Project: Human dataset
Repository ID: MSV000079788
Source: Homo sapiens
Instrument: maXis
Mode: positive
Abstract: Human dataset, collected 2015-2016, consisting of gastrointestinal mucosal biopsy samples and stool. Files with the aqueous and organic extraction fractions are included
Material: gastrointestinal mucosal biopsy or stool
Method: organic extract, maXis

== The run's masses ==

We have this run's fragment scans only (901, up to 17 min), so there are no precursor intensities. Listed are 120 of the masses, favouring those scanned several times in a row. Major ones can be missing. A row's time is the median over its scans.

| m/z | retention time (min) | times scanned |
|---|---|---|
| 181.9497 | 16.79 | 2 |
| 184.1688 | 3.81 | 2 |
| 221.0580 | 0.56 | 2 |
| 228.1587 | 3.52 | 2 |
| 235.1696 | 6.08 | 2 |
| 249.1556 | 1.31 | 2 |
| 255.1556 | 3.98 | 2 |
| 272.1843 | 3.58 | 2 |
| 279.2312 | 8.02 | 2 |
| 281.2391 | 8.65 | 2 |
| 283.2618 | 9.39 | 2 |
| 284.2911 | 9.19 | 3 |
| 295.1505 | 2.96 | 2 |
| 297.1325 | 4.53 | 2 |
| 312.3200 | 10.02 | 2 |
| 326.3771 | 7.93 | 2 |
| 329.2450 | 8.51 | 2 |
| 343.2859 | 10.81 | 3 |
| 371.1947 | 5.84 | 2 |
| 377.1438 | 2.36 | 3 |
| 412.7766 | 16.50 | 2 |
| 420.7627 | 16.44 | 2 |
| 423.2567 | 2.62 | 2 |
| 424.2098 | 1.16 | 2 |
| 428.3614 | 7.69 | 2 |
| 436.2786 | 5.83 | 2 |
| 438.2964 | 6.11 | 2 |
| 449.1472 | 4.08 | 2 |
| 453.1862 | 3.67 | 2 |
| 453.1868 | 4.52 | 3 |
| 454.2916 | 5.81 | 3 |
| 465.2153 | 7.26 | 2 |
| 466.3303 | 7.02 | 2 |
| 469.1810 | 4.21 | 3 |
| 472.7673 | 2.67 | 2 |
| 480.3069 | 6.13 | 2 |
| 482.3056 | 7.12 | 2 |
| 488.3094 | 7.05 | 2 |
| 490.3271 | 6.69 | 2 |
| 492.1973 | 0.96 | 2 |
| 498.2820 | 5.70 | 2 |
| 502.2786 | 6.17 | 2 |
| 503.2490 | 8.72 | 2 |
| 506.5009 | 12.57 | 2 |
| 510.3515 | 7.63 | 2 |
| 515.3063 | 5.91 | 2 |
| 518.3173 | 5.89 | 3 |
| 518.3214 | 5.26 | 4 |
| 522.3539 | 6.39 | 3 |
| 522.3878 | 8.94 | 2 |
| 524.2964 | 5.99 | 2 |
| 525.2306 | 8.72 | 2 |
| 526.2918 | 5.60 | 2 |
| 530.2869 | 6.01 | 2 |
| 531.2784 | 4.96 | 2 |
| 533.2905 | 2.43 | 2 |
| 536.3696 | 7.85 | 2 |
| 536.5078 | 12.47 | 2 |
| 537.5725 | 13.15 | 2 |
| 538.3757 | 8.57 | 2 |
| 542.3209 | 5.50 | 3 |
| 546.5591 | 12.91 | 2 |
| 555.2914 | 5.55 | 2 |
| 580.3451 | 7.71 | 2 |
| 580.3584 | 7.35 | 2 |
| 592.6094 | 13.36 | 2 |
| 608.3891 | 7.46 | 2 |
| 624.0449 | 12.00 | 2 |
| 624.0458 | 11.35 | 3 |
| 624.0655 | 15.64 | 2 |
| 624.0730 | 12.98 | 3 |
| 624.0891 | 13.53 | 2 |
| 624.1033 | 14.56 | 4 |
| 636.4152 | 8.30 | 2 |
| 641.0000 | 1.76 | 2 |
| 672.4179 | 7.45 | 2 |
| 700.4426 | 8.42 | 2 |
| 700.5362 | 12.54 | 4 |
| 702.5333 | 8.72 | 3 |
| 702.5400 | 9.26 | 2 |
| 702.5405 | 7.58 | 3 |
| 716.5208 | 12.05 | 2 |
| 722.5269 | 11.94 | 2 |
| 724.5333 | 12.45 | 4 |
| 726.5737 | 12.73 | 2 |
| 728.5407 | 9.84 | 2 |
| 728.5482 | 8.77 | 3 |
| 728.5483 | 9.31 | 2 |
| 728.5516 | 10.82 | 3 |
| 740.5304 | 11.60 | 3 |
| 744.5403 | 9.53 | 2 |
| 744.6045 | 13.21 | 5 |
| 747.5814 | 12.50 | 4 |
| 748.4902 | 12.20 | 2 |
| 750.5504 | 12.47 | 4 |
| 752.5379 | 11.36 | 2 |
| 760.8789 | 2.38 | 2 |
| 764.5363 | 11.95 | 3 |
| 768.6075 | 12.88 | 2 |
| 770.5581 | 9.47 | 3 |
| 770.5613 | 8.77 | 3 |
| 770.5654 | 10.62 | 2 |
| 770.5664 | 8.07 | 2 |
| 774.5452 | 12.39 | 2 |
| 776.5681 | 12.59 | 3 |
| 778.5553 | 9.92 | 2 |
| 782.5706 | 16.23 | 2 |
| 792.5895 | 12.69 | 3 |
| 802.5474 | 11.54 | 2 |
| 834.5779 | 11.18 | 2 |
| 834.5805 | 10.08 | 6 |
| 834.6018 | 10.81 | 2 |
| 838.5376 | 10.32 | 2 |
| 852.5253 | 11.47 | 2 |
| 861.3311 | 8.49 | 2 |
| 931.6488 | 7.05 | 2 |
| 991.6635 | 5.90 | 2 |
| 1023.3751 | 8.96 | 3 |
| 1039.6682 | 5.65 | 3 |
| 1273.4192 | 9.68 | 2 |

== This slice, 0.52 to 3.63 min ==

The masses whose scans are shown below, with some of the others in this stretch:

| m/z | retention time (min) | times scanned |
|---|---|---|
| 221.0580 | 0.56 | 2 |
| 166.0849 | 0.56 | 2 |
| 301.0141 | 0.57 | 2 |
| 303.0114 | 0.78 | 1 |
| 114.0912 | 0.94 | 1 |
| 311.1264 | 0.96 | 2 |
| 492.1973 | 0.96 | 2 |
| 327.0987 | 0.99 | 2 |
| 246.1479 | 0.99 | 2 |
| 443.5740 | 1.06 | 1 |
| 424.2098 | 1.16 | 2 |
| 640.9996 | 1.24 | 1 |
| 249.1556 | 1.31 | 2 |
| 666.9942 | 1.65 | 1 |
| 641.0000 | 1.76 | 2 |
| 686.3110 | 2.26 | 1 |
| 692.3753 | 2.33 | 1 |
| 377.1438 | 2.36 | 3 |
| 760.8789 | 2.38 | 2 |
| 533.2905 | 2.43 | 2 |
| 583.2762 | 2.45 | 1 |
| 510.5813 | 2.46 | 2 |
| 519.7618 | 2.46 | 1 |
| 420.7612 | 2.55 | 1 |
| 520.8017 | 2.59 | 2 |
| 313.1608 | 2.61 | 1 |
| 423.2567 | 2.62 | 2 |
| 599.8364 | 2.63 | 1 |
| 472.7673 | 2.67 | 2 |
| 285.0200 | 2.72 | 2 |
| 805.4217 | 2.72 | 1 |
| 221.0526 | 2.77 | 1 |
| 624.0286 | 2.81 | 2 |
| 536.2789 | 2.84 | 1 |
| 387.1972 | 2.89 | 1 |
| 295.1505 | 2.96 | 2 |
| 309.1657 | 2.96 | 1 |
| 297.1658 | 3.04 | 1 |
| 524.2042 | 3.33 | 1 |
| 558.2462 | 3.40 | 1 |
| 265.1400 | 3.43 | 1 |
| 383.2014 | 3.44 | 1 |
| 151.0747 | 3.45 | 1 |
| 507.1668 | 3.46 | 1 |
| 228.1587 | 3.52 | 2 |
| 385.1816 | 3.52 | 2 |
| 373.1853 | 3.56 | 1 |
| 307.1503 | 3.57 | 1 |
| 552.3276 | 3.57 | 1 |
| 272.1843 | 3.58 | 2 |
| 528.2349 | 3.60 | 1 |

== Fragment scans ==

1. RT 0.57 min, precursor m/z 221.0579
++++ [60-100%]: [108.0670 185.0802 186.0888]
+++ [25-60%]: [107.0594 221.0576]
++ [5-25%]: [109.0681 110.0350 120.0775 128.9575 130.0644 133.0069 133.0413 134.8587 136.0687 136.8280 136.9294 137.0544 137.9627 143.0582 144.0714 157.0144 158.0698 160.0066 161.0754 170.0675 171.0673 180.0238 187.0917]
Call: Likely formula C10H9ClN4 ([M+H]+, ion C10H10ClN4+). (p = 0.75).
Annotated peaks:
  107.0594 C6H7N2+
  130.0644 C9H8N+
  143.0582 C9H7N2+
  158.0698 C9H8N3+
  171.0673 C9H7N4+
  185.0802 C10H9N4+
  221.0576 precursor
Chance of each structure for C10H9ClN4 [M+H]+:
  4-N-(6-chloropyridazin-3-yl)benzene-1,4-diamine, Nc1ccc(Nc2ccc(Cl)nn2)cc1 (22%)
  none of these (78%)

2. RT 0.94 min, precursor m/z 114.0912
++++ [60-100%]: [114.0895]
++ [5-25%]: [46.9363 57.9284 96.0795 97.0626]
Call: Likely formula C6H11NO ([M+H]+, ion C6H12NO+). (p = 0.90).
Annotated peaks:
  96.0795 C6H10N+
  97.0626 C6H9O+
  114.0895 precursor
Chance of each structure for C6H11NO [M+H]+:
  2-amino-2-methylpent-4-enal, C=CCC(C)(N)C=O (6%)
  7-oxa-2-azabicyclo[3.2.1]octane, C1CC2COC(C2)N1 (4%)
  5-iminohexan-3-one, CCC(=O)CC(C)=N (4%)
  none of these (86%)

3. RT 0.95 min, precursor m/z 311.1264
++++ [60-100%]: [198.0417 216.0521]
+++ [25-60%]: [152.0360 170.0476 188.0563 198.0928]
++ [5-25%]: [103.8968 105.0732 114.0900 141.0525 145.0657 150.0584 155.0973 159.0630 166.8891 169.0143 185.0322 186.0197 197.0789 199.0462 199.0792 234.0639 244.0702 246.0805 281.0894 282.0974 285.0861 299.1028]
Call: Ranked ion formulas (unconfirmed): C11H23N2O6S+, score 0.13.

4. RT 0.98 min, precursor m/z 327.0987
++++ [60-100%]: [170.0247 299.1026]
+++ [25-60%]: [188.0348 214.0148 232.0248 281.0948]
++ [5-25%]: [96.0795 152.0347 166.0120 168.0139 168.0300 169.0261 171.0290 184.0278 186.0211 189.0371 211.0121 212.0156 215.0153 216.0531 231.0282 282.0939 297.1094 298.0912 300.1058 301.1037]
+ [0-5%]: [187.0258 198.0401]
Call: Ranked ion formulas (unconfirmed): C14H19N2O5S+, score 0.60. Top candidate: [M+H]+ of C14H18N2O5S. Under C14H19N2O5S+: assigned product ions: 299.1026 C13H19N2O4S+, 281.0948 C13H17N2O3S+, 232.0248 C8H10NO5S+, 214.0148 C8H8NO4S+, 186.0211 C7H8NO3S+, 184.0278 C4H10NO5S+, 170.0247 C7H8NO2S+, 166.0120 C7H4NO4+, 152.0347 C7H6NO3+, 96.0795 C6H10N+. Neutral losses: CO to 299.1026, CH2O2 to 281.0948.

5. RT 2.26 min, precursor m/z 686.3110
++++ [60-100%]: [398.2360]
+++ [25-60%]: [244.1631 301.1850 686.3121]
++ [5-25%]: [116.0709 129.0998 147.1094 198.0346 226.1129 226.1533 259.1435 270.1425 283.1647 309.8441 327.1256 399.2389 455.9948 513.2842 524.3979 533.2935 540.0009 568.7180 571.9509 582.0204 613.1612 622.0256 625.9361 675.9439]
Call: Likely formula C29H47N7O10S ([M+H]+, ion C29H48N7O10S+). This scan alone may not settle the call. (p = 0.85).
Annotated peaks:
  116.0709 C5H10NO2+
  226.1533 C11H20N3O2+
  244.1631 C11H22N3O3+
  301.1850 C13H25N4O4+
  686.3121 precursor
Chance of each structure for C29H47N7O10S [M+H]+:
  CSCCC(NC(C)=O)C(=O)NC(CC(=O)O)C(=O)N1CCCC1C(=O)NCC(=O)N1CCCC1C(=O)NC(CCCCN)C(=O)O (in silico) (17%)
  none of these (83%)

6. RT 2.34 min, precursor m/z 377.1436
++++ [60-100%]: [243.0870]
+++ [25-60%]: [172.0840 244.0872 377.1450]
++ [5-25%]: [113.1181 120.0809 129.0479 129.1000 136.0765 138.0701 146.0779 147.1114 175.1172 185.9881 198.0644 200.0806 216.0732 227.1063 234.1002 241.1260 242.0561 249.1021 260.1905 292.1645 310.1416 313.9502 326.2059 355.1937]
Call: [M+H]+ of C17H20N4O6; best candidate, uncertain: Riboflavin, Cc1cc2nc3c(=O)[nH]c(=O)nc-3n(CC(O)C(O)C(O)CO)c2cc1C. (p = 0.58). Likely class: Pteridines and derivatives.
Annotated peaks:
  120.0809 C8H10N+
  129.1000 C6H13N2O+
  136.0765 C8H10NO+
  147.1114 C6H15N2O2+
  175.1172 C6H15N4O2+
  198.0644 C11H8N3O+
  200.0806 C11H10N3O+
  227.1063 C15H15O2+
  234.1002 C15H12N3+
  242.0561 C12H8N3O3+
  244.0872 C16H10N3+
  249.1021 C16H13N2O+
  377.1450 precursor
Chance of each structure for C17H20N4O6 [M+H]+:
  Riboflavin, Cc1cc2nc3c(=O)[nH]c(=O)nc-3n(CC(O)C(O)C(O)CO)c2cc1C (58%)
  Cc1ccc2c(nc3c(=O)[nH]c(=O)nc-3n2CC(O)C(O)C(O)CO)c1C (9%)
  Cc1cc2nc3[nH]c(=O)n(CC(O)C(O)C(O)CO)c(=O)c3nc2cc1C (5%)
  Cc1cc2nc3c(=O)n(O)c(=O)nc-3n(CC(O)C(O)CCO)c2cc1C (in silico) (3%)
  none of these (25%)

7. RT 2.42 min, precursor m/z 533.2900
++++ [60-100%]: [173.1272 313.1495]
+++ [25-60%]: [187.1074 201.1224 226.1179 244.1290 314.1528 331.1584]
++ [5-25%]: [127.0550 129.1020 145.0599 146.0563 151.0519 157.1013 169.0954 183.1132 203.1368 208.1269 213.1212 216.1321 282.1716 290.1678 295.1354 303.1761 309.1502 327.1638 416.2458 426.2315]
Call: Likely formula C22H40N6O9 ([M+H]+, ion C22H41N6O9+). (p = 0.72).
Annotated peaks:
  127.0550 C10H7+
  129.1020 C6H13N2O+
  145.0599 C5H9N2O3+
  151.0519 C12H7+
  157.1013 C12H13+
  169.0954 C8H13N2O2+
  173.1272 C8H17N2O2+
  183.1132 C9H15N2O2+
  187.1074 C8H15N2O3+
  201.1224 C9H17N2O3+
  203.1368 C9H19N2O3+
  208.1269 C7H18N3O4+
  213.1212 C10H17N2O3+
  216.1321 C9H18N3O3+
  226.1179 C10H16N3O3+
  244.1290 C10H18N3O4+
  282.1716 C16H20N5+
  290.1678 C12H24N3O5+
  416.2458 C18H34N5O6+
  426.2315 C19H32N5O6+

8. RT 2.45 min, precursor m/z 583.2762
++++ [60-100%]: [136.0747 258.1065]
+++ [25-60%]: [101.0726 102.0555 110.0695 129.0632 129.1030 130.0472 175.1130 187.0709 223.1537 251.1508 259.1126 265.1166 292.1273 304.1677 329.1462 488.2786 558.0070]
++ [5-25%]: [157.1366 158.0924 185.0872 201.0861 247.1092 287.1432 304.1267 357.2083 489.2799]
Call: By mass alone: 129.1030 C6H13N2O+, 102.0555 C4H8NO2+.

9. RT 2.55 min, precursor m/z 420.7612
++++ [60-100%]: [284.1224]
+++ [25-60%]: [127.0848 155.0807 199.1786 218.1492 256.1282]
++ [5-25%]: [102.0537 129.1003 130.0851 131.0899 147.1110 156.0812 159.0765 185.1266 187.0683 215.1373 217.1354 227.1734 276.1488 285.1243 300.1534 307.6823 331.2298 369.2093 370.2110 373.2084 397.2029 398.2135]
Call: By mass alone: 102.0537 C4H8NO2+.

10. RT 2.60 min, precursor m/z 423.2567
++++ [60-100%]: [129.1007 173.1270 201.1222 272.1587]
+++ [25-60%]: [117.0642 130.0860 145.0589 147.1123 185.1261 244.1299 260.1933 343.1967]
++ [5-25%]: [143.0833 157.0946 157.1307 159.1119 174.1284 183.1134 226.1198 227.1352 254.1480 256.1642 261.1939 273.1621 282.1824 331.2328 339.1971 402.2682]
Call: Best ion formula, uncertain: C21H35N4O5+. The call may need more than this one scan. (p = 0.54).
Annotated peaks:
  117.0642 C4H9N2O2+
  129.1007 C6H13N2O+
  130.0860 C6H12NO2+
  143.0833 C11H11+
  145.0589 C5H9N2O3+
  147.1123 C6H15N2O2+
  157.0946 C7H13N2O2+
  159.1119 C7H15N2O2+
  173.1270 C8H17N2O2+
  183.1134 C9H15N2O2+
  185.1261 C9H17N2O2+
  201.1222 C9H17N2O3+
  254.1480 C12H20N3O3+
  256.1642 C12H22N3O3+
  260.1933 C12H26N3O3+
  272.1587 C12H22N3O4+
  339.1971 C16H27N4O4+

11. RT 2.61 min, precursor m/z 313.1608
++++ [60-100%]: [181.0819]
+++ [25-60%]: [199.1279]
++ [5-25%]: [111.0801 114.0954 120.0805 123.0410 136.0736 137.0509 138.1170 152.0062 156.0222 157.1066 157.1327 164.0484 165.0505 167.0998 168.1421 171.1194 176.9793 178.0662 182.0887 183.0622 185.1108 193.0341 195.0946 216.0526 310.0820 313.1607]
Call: By mass alone: 120.0805 C8H10N+.

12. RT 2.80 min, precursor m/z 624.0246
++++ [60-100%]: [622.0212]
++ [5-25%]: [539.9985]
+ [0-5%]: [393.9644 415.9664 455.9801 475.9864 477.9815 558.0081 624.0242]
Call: Likely inorganic or metal-containing ion. This scan alone may not settle the call. (p = 0.74)

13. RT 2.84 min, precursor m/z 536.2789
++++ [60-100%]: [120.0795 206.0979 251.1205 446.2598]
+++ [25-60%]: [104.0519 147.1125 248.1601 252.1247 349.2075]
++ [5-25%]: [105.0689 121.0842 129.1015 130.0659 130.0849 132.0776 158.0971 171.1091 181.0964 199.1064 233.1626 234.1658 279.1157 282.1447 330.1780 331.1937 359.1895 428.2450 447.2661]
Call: Best ion formula, uncertain: C28H42NO9+. The call may need more than this one scan. (p = 0.57).
Annotated peaks:
  105.0689 C8H9+
  120.0795 C8H10N+
  130.0659 C9H8N+
  130.0849 C6H12NO2+
  158.0971 C11H12N+
  279.1157 C22H15+
  428.2450 C25H34NO5+
Chance of each structure for C28H41NO9 [M+H]+:
  Thailanstatin A, CC(=O)OC(C)C=CC(=O)NC1CC(C)C(CC=C(C)C=CC2OC(CC(=O)O)CC3(CO3)C2O)OC1C (20%)
  none of these (80%)

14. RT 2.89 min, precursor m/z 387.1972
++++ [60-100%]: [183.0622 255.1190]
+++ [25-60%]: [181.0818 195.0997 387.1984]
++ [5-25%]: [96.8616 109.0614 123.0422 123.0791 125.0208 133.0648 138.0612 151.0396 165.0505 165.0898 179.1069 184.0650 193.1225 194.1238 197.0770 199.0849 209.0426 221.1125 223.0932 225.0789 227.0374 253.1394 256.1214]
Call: Likely formula C17H32O8 ([M+Na]+, ion C17H32NaO8+). This scan alone may not settle the call. (p = 0.81).
Annotated peaks:
  109.0614 C5H10NaO+
  125.0208 C4H6NaO3+
  133.0648 C9H9O+
  151.0396 C8H7O3+
  165.0505 C7H10NaO3+
  165.0898 C10H13O2+
  179.1069 C11H15O2+
  181.0818 C8H14NaO3+
  193.1225 C12H17O2+
  197.0770 C8H14NaO4+
  221.1125 C11H18NaO3+
  223.0932 C10H16NaO4+
  255.1190 C11H20NaO5+
  387.1984 precursor

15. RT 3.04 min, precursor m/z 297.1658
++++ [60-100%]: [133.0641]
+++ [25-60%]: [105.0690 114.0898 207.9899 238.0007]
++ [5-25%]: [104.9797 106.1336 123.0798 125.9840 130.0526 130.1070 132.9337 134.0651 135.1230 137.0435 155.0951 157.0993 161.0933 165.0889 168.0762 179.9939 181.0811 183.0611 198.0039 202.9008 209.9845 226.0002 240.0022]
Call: No annotation.

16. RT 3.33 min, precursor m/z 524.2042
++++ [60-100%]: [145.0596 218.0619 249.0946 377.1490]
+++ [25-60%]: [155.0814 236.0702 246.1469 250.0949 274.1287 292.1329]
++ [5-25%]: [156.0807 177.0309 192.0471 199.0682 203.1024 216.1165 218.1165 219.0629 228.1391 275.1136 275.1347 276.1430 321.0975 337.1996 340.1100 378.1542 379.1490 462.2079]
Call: Unknown.

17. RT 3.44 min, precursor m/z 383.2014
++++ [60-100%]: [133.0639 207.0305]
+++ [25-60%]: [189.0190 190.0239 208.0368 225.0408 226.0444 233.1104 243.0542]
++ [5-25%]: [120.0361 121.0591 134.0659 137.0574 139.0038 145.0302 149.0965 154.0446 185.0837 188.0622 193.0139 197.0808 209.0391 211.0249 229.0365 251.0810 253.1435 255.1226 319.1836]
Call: Neutral losses: CH2O2 + H2O to 319.1836.

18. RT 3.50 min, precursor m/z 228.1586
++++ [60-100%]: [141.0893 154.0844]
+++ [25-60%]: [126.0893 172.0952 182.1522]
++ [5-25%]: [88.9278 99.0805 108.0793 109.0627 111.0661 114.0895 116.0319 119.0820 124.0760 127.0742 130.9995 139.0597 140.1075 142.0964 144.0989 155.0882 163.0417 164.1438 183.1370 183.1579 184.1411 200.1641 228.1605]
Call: Likely formula C12H21NO3 ([M+H]+, ion C12H22NO3+). (p = 0.83).
Annotated peaks:
  99.0805 C6H11O+
  108.0793 C7H10N+
  109.0627 C7H9O+
  114.0895 C6H12NO+
  116.0319 C4H6NO3+
  124.0760 C7H10NO+
  126.0893 C7H12NO+
  127.0742 C7H11O2+
  140.1075 C8H14NO+
  141.0893 C8H13O2+
  154.0844 C8H12NO2+
  164.1438 C11H18N+
  172.0952 C8H14NO3+
  182.1522 C11H20NO+
  183.1370 C11H19O2+
  200.1641 C11H22NO2+
  228.1605 precursor

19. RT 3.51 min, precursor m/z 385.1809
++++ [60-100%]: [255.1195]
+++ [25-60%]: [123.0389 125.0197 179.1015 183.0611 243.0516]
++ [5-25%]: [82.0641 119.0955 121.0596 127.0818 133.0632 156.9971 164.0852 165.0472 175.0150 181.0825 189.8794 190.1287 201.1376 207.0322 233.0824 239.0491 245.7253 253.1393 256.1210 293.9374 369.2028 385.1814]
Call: Best ion formula, uncertain: C19H29O8+. This scan alone may not settle the call. Some main peaks are unassigned, so the spectrum may be mixed.

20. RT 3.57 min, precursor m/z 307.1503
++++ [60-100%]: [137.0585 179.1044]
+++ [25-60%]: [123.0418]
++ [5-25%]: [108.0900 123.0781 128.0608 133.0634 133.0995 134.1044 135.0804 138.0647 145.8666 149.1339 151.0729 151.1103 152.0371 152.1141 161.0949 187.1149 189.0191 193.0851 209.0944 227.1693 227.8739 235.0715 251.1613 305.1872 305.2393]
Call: Best ion formula, uncertain: C17H23O5+. This scan alone may not settle the call. (p = 0.53).
Annotated peaks:
  123.0418 C7H7O2+
  123.0781 C8H11O+
  133.0634 C9H9O+
  133.0995 C10H13+
  135.0804 C9H11O+
  137.0585 C8H9O2+
  151.0729 C9H11O2+
  151.1103 C10H15O+
  161.0949 C11H13O+
  179.1044 C11H15O2+
  193.0851 C11H13O3+
  209.0944 C15H13O+
  251.1613 C15H23O3+

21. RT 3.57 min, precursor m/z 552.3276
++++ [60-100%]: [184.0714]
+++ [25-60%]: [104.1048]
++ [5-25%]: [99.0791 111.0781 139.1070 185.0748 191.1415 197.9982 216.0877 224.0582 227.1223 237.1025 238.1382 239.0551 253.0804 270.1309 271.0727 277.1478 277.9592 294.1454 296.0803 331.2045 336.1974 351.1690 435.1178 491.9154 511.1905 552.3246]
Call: Best ion formula, uncertain: C26H51NO9P+. (p = 0.52).
Annotated peaks:
  99.0791 C6H11O+
  104.1048 C5H14NO+
  111.0781 C7H11O+
  191.1415 C13H19O+
  216.0877 C9H14NO5+
  239.0551 C11H11O6+
  253.0804 C9H18O6P+
  270.1309 C13H20NO5+
  331.2045 C17H32O4P+
  552.3246 precursor

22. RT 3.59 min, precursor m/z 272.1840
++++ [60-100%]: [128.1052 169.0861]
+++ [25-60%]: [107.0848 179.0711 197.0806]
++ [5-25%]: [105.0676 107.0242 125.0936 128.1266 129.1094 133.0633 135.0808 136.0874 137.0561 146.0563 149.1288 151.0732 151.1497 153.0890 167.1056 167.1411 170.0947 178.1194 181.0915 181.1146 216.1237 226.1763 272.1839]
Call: Best ion formula, uncertain: C14H26NO4+. (p = 0.56).
Annotated peaks:
  105.0676 C8H9+
  107.0848 C8H11+
  125.0936 C8H13O+
  128.1052 C7H14NO+
  133.0633 C9H9O+
  135.0808 C9H11O+
  153.0890 C9H13O2+
  167.1056 C10H15O2+
  167.1411 C11H19O+
  169.0861 C9H13O3+
  170.0947 C12H12N+
  216.1237 C10H18NO4+
  226.1763 C13H24NO2+
  272.1839 precursor

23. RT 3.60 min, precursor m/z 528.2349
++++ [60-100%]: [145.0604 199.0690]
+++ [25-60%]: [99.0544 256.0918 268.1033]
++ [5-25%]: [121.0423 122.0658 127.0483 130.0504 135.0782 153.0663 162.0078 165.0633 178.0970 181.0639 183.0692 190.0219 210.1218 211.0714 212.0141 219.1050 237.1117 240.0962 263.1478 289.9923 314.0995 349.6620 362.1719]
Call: Likely formula C24H37N3O8S ([M+H]+, ion C24H38N3O8S+). (p = 0.86). Likely class: Carboxylic acids and derivatives. This scan alone may not settle the call.
Annotated peaks:
  99.0544 C4H7N2O+
  121.0423 C3H9N2OS+
  127.0483 C5H7N2O2+
  130.0504 C5H8NO3+
  145.0604 C5H9N2O3+
  153.0663 C7H9N2O2+
  165.0633 C8H9N2O2+
  178.0970 C9H12N3O+
  183.0692 C6H15O4S+
  199.0690 C8H11N2O4+
  210.1218 C10H16N3O2+
  219.1050 C10H19O3S+
  240.0962 C10H14N3O4+
  256.0918 C10H14N3O5+
Chance of each structure for C24H37N3O8S [M+H]+:
  CC(C)(C)c1cc(S(=O)CC(NC(=O)CCC(N)C(=O)O)C(=O)NCC(=O)O)cc(C(C)(C)C)c1O (in silico) (17%)
  none of these (83%)

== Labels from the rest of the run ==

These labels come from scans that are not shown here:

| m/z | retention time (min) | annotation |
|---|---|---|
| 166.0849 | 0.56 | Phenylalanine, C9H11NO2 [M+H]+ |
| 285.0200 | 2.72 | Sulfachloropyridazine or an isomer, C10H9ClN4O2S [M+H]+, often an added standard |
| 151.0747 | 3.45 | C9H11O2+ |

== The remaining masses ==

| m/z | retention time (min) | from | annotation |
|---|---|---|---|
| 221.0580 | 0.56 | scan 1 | probably C10H9ClN4 [M+H]+ |
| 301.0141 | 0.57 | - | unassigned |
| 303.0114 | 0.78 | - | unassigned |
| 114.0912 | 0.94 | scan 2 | probably C6H11NO [M+H]+ |
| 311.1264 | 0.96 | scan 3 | unassigned |
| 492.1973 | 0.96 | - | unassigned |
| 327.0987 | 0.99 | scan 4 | unassigned |
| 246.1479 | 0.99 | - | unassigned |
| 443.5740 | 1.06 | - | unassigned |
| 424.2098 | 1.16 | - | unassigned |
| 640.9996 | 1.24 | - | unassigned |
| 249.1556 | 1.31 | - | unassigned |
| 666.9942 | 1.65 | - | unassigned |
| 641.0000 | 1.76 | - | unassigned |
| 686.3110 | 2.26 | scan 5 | probably C29H47N7O10S [M+H]+ |
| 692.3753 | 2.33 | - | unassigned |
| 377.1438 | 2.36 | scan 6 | tentatively Riboflavin, C17H20N4O6 [M+H]+ |
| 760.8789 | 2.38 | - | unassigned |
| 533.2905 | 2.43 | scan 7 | probably C22H40N6O9 [M+H]+ |
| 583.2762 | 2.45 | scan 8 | unassigned |
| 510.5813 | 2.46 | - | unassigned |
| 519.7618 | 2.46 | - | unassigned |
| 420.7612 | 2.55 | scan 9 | unassigned |
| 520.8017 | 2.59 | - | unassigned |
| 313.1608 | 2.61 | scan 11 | unassigned |
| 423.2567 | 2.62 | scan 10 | tentatively C21H35N4O5+ |
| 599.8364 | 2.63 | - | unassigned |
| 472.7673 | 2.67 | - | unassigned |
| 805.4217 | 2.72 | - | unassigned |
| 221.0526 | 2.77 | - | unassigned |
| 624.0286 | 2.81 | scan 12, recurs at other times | probably an inorganic or metal-containing ion (perhaps background, or a peak's tail) |
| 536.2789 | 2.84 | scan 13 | tentatively C28H42NO9+ |
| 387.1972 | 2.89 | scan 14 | probably C17H32O8 [M+Na]+ |
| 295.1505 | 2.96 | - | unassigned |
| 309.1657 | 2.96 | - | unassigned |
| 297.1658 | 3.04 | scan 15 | unassigned |
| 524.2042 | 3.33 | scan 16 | unassigned |
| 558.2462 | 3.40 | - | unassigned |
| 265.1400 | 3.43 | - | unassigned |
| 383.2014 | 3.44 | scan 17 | unassigned |
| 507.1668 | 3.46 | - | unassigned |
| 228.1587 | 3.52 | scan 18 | probably C12H21NO3 [M+H]+ |
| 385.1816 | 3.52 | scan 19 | tentatively C19H29O8+ (the spectrum may be mixed) |
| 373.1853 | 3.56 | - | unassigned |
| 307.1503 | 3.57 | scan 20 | tentatively C17H23O5+ |
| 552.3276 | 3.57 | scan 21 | tentatively C26H51NO9P+ |
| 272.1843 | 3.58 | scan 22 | tentatively C14H26NO4+ |
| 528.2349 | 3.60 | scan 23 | probably C24H37N3O8S [M+H]+ |